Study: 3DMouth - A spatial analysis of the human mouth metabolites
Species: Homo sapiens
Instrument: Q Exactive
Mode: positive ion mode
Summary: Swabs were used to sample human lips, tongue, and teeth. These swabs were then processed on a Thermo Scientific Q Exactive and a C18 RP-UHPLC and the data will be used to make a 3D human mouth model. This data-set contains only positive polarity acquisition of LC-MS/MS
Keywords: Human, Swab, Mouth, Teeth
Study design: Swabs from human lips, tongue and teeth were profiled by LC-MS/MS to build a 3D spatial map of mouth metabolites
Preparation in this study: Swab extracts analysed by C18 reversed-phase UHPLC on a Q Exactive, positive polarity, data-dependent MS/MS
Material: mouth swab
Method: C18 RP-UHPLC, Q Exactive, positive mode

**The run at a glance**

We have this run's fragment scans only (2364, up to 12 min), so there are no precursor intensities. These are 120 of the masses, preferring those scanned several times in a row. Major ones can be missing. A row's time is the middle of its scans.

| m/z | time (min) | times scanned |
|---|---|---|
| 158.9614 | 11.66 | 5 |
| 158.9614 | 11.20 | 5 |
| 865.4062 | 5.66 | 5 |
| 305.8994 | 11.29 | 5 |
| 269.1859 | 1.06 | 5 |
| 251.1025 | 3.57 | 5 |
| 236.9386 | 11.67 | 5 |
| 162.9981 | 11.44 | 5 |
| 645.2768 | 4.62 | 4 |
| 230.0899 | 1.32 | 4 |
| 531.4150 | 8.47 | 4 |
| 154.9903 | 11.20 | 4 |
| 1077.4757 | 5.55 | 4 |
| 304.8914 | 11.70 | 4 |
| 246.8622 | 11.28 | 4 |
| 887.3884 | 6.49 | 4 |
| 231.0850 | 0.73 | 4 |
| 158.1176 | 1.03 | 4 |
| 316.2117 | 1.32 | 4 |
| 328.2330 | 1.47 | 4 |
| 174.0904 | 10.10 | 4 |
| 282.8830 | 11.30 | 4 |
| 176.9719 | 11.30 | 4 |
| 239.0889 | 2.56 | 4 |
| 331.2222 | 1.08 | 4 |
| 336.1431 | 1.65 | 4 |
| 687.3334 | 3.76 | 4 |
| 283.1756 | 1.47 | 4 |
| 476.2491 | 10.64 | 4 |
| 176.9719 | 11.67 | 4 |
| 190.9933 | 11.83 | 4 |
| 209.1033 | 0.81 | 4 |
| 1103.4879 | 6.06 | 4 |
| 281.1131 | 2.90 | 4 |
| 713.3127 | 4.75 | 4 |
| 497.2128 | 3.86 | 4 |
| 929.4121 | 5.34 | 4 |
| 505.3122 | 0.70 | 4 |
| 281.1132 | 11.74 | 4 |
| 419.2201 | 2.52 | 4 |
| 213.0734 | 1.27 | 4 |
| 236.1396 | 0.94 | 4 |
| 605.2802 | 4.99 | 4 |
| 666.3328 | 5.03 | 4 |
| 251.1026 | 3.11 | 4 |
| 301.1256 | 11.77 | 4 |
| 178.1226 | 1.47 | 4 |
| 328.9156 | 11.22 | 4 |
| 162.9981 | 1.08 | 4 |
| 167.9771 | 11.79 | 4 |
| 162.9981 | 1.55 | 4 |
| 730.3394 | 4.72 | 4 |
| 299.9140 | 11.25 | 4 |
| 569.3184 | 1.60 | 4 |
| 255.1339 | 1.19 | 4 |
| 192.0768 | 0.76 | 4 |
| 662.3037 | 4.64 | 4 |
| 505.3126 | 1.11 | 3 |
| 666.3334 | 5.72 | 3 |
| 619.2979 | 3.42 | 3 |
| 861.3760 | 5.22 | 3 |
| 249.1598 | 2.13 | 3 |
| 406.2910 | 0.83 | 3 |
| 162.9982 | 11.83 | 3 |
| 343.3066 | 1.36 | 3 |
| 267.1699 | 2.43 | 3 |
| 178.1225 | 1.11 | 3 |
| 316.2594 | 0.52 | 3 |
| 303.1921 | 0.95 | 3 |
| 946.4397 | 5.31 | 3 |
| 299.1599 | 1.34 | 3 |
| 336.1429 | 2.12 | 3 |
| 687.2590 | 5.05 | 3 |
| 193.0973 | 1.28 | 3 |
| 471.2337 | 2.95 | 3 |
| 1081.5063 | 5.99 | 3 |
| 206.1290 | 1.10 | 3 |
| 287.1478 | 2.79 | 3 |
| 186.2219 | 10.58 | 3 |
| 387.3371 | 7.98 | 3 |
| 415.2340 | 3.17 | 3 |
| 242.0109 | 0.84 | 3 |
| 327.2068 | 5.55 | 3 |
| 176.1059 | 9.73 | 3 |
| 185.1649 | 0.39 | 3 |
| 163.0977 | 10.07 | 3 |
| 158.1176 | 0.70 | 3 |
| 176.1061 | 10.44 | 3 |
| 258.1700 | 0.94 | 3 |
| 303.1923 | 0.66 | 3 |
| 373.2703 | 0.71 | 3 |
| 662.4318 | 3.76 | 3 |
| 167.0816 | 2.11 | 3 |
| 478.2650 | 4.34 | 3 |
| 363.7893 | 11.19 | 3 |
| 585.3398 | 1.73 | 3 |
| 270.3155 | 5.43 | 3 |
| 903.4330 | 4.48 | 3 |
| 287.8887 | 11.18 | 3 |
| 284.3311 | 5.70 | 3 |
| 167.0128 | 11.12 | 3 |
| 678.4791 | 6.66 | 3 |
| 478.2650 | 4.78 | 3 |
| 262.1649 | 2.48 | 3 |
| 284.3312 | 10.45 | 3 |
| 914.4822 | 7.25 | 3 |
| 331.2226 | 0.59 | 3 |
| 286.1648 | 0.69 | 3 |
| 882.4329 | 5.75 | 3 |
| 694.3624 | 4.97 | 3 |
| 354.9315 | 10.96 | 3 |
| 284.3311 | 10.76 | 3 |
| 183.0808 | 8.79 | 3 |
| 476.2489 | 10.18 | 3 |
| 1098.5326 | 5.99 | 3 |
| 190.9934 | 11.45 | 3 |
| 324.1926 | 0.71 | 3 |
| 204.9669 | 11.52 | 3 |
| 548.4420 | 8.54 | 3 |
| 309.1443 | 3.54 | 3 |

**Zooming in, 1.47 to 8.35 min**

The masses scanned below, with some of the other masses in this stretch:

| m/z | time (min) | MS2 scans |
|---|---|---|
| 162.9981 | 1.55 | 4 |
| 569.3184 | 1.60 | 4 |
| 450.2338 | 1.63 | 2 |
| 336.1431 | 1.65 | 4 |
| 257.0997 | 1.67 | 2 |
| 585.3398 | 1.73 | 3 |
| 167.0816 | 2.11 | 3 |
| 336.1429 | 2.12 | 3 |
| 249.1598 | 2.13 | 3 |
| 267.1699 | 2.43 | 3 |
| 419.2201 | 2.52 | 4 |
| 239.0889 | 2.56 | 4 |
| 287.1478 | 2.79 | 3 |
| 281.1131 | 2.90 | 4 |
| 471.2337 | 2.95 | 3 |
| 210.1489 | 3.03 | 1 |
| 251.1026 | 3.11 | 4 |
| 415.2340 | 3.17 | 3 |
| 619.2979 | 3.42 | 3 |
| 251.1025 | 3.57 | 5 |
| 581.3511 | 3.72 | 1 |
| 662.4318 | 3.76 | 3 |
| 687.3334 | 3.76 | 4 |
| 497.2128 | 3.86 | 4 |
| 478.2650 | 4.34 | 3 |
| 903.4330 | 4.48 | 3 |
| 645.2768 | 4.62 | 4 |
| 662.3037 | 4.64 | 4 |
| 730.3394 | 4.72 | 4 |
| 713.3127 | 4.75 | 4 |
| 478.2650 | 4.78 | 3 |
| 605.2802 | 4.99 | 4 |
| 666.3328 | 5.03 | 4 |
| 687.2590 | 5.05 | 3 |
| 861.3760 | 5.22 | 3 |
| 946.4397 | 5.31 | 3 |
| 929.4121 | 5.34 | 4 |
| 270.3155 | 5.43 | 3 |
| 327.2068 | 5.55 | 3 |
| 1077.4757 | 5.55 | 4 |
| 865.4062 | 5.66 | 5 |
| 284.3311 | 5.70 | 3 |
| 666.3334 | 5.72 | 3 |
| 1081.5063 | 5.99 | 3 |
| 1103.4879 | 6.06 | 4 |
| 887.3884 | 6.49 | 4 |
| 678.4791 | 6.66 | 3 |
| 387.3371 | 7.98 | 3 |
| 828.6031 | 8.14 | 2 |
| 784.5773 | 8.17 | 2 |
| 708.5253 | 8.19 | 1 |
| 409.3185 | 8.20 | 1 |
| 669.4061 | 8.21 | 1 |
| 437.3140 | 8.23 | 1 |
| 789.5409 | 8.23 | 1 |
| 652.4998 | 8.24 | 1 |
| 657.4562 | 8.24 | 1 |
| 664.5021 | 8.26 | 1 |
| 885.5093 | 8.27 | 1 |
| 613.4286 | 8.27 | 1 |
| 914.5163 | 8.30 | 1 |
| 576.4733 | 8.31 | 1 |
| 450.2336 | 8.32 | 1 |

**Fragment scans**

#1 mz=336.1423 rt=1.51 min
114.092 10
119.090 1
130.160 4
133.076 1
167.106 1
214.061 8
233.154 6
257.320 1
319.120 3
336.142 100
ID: Ion formula probably C16H19N5NaO2+. A better scan would help confirm this.

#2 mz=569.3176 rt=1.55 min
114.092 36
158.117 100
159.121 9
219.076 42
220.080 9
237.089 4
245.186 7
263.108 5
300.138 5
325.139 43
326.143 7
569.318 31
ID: Ion formula probably C27H45N4O9+.

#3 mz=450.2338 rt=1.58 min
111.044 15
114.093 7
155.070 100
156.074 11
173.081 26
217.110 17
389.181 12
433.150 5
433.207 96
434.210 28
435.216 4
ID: Precursor loses NH3 to 433.207. Likely 1,4,7,14,17,20-hexaoxacyclohexacosane-8,13,21,26-tetrone, O=C1CCCCC(=O)OCCOCCOC(=O)CCCCC(=O)OCCOCCO1 (C20H32O10, [M+NH4]+). Class: Carboxylic acids and derivatives.
Structure candidates for C20H32O10 [M+NH4]+, most likely first: 1,4,7,14,17,20-hexaoxacyclohexacosane-8,13,21,26-tetrone, O=C1CCCCC(=O)OCCOCCOC(=O)CCCCC(=O)OCCOCCO1 74%; not listed 26%

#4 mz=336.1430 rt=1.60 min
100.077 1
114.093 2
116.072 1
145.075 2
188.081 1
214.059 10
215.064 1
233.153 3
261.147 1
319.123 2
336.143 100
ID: Ion C16H19N5NaO2+, likely [M+Na]+ of C16H19N5O2; structure open.

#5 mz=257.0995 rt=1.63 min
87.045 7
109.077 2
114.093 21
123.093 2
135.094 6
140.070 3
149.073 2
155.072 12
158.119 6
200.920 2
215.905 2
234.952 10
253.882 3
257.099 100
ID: Ion formula C10H18NaO6+; adduct and structure open. This ion alone may not settle the call.

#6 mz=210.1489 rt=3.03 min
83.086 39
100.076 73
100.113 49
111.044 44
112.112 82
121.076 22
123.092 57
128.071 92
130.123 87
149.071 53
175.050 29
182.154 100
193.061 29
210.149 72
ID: Ion formula C12H20NO2+; adduct and structure open.

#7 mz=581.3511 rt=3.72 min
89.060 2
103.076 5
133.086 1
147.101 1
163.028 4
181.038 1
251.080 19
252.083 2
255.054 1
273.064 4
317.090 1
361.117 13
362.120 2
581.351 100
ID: Ion C26H54NaO12+, likely [M+Na]+ of C26H54O12; structure open. Class: Organooxygen compounds. This ion alone may not settle the call.

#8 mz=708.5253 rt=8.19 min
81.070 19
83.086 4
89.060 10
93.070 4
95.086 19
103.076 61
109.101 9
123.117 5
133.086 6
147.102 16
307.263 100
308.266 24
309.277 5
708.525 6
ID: Ion C37H74NO11+, likely [M+NH4]+ of C37H70O11; structure open.
Structure candidates for C37H70O11 [M+NH4]+, most likely first: CCCCCC=CCC=CCCCCCCCC(=O)OCCOCCOCCOCCOCCOCCOCCOCCOCCOC (in silico) 14%; not listed 86%

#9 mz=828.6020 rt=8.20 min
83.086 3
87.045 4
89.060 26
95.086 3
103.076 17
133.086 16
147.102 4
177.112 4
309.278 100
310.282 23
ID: [M+NH4]+ of C42H82O14; a weak lead is CCCCCCCCC=CCCCCCCCC(=O)OCCOCCOCCOCCOCCOCCOCCOCCOCCOCCOCCOCCO or something close to it.

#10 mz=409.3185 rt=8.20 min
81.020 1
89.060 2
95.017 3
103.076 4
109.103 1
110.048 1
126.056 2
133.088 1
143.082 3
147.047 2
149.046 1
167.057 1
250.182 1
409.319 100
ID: Ion formula C25H42N2NaO+; adduct and structure open. This ion alone may not settle the call.

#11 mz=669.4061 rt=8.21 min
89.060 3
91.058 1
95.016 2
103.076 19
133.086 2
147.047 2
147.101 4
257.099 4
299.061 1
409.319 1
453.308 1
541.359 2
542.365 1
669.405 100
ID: Low-mass fragments fit 89.060 C4H9O2+. Possible markers: 89.060 (polyethylene glycol unit).

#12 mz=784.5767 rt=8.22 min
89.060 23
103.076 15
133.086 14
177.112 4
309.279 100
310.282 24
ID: Ion C40H82NO13+, likely [M+NH4]+ of C40H78O13; structure open.
Structure candidates for C40H78O13 [M+NH4]+, most likely first: CCCCCCCCC=CCCCCCCCC(=O)OCCOCCOCCOCCOCCOCCOCCOCCOCCOCCOCCO (in silico) 11%; not listed 89%

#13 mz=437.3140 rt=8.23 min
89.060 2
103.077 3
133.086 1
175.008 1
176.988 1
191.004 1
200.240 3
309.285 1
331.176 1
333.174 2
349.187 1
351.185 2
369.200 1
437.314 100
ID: Ion formula C26H42N2NaO2+; adduct and structure open. This ion alone may not settle the call.

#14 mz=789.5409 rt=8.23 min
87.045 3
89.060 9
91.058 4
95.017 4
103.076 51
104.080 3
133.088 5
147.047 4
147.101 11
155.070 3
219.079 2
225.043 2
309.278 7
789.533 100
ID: Ion C40H78NaO13+, likely [M+Na]+ of C40H78O13; structure open. This ion alone may not settle the call.

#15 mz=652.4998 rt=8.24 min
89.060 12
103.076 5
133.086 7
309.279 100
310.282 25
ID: [M+NH4]+ of C34H66O10; a weak lead is CCCCCCCCC=CCCCCCCCC(=O)OCCOCCOCCOCCOCCOCCOCCOCCO or something close to it. Class: Fatty Acyls.

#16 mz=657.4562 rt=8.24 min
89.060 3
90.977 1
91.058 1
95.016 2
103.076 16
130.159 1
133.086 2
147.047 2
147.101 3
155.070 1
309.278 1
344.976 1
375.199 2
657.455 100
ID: Comes out with scan 15, and together they fit one molecule, C34H66O10, as [M+NH4]+ there and [M+Na]+ here. That would make the ion C34H66NaO10+.
Structure candidates for C34H66O10 [M+Na]+, most likely first: CCCCCCCCC=CCCCCCCCC(=O)OCCOCCOCCOCCOCCOCCOCCOCCO 14%; not listed 86%

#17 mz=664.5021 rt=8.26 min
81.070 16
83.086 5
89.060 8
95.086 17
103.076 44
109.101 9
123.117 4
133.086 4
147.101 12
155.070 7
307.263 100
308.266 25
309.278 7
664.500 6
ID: Ion formula probably C35H70NO10+.
Structure candidates for C35H66O10 [M+NH4]+, most likely first: CCCCCC=CCC=CCCCCCCCC(=O)OCCOCCOCCOCCOCCOCCOCCOCCOC (in silico) 14%; not listed 86%

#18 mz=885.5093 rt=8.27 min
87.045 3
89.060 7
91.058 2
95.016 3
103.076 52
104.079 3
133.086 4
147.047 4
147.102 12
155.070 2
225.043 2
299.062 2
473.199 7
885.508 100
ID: Low-mass fragments fit 89.060 C4H9O2+, 87.045 C4H7O2+.

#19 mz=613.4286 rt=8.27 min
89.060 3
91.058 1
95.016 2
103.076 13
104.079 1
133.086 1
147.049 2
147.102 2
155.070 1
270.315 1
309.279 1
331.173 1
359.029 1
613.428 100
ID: Ion C32H62NaO9+, likely [M+Na]+ of C32H62O9; structure open.

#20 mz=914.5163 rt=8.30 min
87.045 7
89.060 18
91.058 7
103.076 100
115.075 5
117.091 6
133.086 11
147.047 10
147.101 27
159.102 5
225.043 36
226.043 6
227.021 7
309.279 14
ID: Low-mass fragments fit 89.060 C4H9O2+, 87.045 C4H7O2+. Possible markers: 89.060 (polyethylene glycol unit).

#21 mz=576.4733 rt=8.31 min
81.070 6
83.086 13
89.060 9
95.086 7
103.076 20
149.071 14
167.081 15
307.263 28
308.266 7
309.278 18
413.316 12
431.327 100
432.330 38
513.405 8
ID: Low-mass fragments fit 89.060 C4H9O2+, 83.086 C6H11+.

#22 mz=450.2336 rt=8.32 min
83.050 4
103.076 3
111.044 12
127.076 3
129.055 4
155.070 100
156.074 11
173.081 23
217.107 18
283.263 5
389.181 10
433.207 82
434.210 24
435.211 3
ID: Precursor loses NH3 to 433.207. Likely 1,4,7,14,17,20-hexaoxacyclohexacosane-8,13,21,26-tetrone, O=C1CCCCC(=O)OCCOCCOC(=O)CCCCC(=O)OCCOCCO1 (C20H32O10, [M+NH4]+). Class: Carboxylic acids and derivatives.
Structure candidates for C20H32O10 [M+NH4]+, most likely first: 1,4,7,14,17,20-hexaoxacyclohexacosane-8,13,21,26-tetrone, O=C1CCCCC(=O)OCCOCCOC(=O)CCCCC(=O)OCCOCCO1 74%; not listed 26%

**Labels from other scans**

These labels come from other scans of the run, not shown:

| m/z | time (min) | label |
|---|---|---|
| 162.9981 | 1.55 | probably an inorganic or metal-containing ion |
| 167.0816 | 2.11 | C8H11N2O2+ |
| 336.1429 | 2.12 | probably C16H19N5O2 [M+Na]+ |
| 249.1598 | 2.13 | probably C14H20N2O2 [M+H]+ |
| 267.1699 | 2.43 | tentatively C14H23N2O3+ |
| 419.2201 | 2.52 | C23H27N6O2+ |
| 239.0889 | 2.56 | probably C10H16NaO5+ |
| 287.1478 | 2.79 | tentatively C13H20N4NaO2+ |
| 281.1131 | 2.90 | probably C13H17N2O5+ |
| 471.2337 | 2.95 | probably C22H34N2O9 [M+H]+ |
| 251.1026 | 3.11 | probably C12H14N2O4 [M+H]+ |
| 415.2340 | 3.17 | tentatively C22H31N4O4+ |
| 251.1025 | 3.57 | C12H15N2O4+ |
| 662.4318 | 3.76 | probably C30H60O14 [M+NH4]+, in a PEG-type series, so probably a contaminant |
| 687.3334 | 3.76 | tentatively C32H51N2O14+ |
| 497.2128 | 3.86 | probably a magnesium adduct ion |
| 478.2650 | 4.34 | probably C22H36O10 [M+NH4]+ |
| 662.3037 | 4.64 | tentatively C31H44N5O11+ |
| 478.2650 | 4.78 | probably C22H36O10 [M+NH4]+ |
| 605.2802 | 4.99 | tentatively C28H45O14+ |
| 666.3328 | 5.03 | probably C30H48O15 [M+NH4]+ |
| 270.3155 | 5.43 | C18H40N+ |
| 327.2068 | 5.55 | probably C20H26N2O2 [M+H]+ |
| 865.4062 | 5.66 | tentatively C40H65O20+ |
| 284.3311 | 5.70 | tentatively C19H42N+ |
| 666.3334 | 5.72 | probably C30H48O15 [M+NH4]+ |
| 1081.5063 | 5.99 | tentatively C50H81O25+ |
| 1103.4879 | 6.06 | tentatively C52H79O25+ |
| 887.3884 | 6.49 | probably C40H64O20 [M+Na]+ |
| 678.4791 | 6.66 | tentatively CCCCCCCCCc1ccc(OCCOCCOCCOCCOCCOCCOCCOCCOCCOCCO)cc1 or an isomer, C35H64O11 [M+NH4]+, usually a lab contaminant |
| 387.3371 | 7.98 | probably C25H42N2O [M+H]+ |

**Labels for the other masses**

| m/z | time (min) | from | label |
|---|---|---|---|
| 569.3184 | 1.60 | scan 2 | tentatively C27H45N4O9+ |
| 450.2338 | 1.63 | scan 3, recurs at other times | likely 1,4,7,14,17,20-hexaoxacyclohexacosane-8,13,21,26-tetrone, C20H32O10 [M+NH4]+, usually a lab contaminant (perhaps background, or a peak's tail) |
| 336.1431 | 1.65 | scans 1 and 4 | probably C16H19N5O2 [M+Na]+ |
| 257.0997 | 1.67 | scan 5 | probably C10H18NaO6+ |
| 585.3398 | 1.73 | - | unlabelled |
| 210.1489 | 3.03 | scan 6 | C12H20NO2+ |
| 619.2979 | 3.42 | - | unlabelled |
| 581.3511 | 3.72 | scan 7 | probably C26H54O12 [M+Na]+ |
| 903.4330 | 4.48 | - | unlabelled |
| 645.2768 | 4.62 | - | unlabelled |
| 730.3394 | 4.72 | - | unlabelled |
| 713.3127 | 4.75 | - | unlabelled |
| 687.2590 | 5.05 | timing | probably [M+K]+ of the molecule that gives 666.3328 (C30H48O15) |
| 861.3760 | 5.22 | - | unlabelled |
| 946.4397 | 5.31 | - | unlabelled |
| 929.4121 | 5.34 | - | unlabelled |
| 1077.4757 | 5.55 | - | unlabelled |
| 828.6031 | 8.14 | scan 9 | tentatively CCCCCCCCC=CCCCCCCCC(=O)OCCOCCOCCOCCOCCOCCOCCOCCOCCOCCOCCOCCO or an isomer, C42H82O14 [M+NH4]+, usually a lab contaminant |
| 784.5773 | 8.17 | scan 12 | probably C40H78O13 [M+NH4]+, in a PEG-type series, so probably a contaminant |
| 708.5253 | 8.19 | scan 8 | probably C37H70O11 [M+NH4]+ |
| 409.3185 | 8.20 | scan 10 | probably C25H42N2NaO+ |
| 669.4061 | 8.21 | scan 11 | unlabelled |
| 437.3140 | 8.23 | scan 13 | probably C26H42N2NaO2+ |
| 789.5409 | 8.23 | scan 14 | probably C40H78O13 [M+Na]+ |
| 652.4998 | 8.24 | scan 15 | tentatively CCCCCCCCC=CCCCCCCCC(=O)OCCOCCOCCOCCOCCOCCOCCOCCO or an isomer, C34H66O10 [M+NH4]+, usually a lab contaminant |
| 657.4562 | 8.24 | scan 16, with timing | probably [M+Na]+ of the molecule that gives 652.4998 (C34H66O10), usually a lab contaminant |
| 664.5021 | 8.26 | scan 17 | tentatively C35H70NO10+ |
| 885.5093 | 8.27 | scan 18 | unlabelled |
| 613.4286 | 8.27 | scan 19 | probably C32H62O9 [M+Na]+ |
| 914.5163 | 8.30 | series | likely a PEG-type polymer or detergent, in a series with steps of C2H4O |
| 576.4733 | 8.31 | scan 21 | unlabelled |
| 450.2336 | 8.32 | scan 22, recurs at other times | likely 1,4,7,14,17,20-hexaoxacyclohexacosane-8,13,21,26-tetrone, C20H32O10 [M+NH4]+, usually a lab contaminant (perhaps background, or a peak's tail) |

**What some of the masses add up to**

- At 5.03 min, 2 masses probably come from one molecule, C30H48O15: 666.3328 [M+NH4]+ and 687.2590 [M+K]+.
- At 8.24 min, 2 masses probably come from one molecule, tentatively CCCCCCCCC=CCCCCCCCC(=O)OCCOCCOCCOCCOCCOCCOCCOCCO or an isomer (C34H66O10), usually a lab contaminant: 652.4998 [M+NH4]+ and 657.4562 [M+Na]+.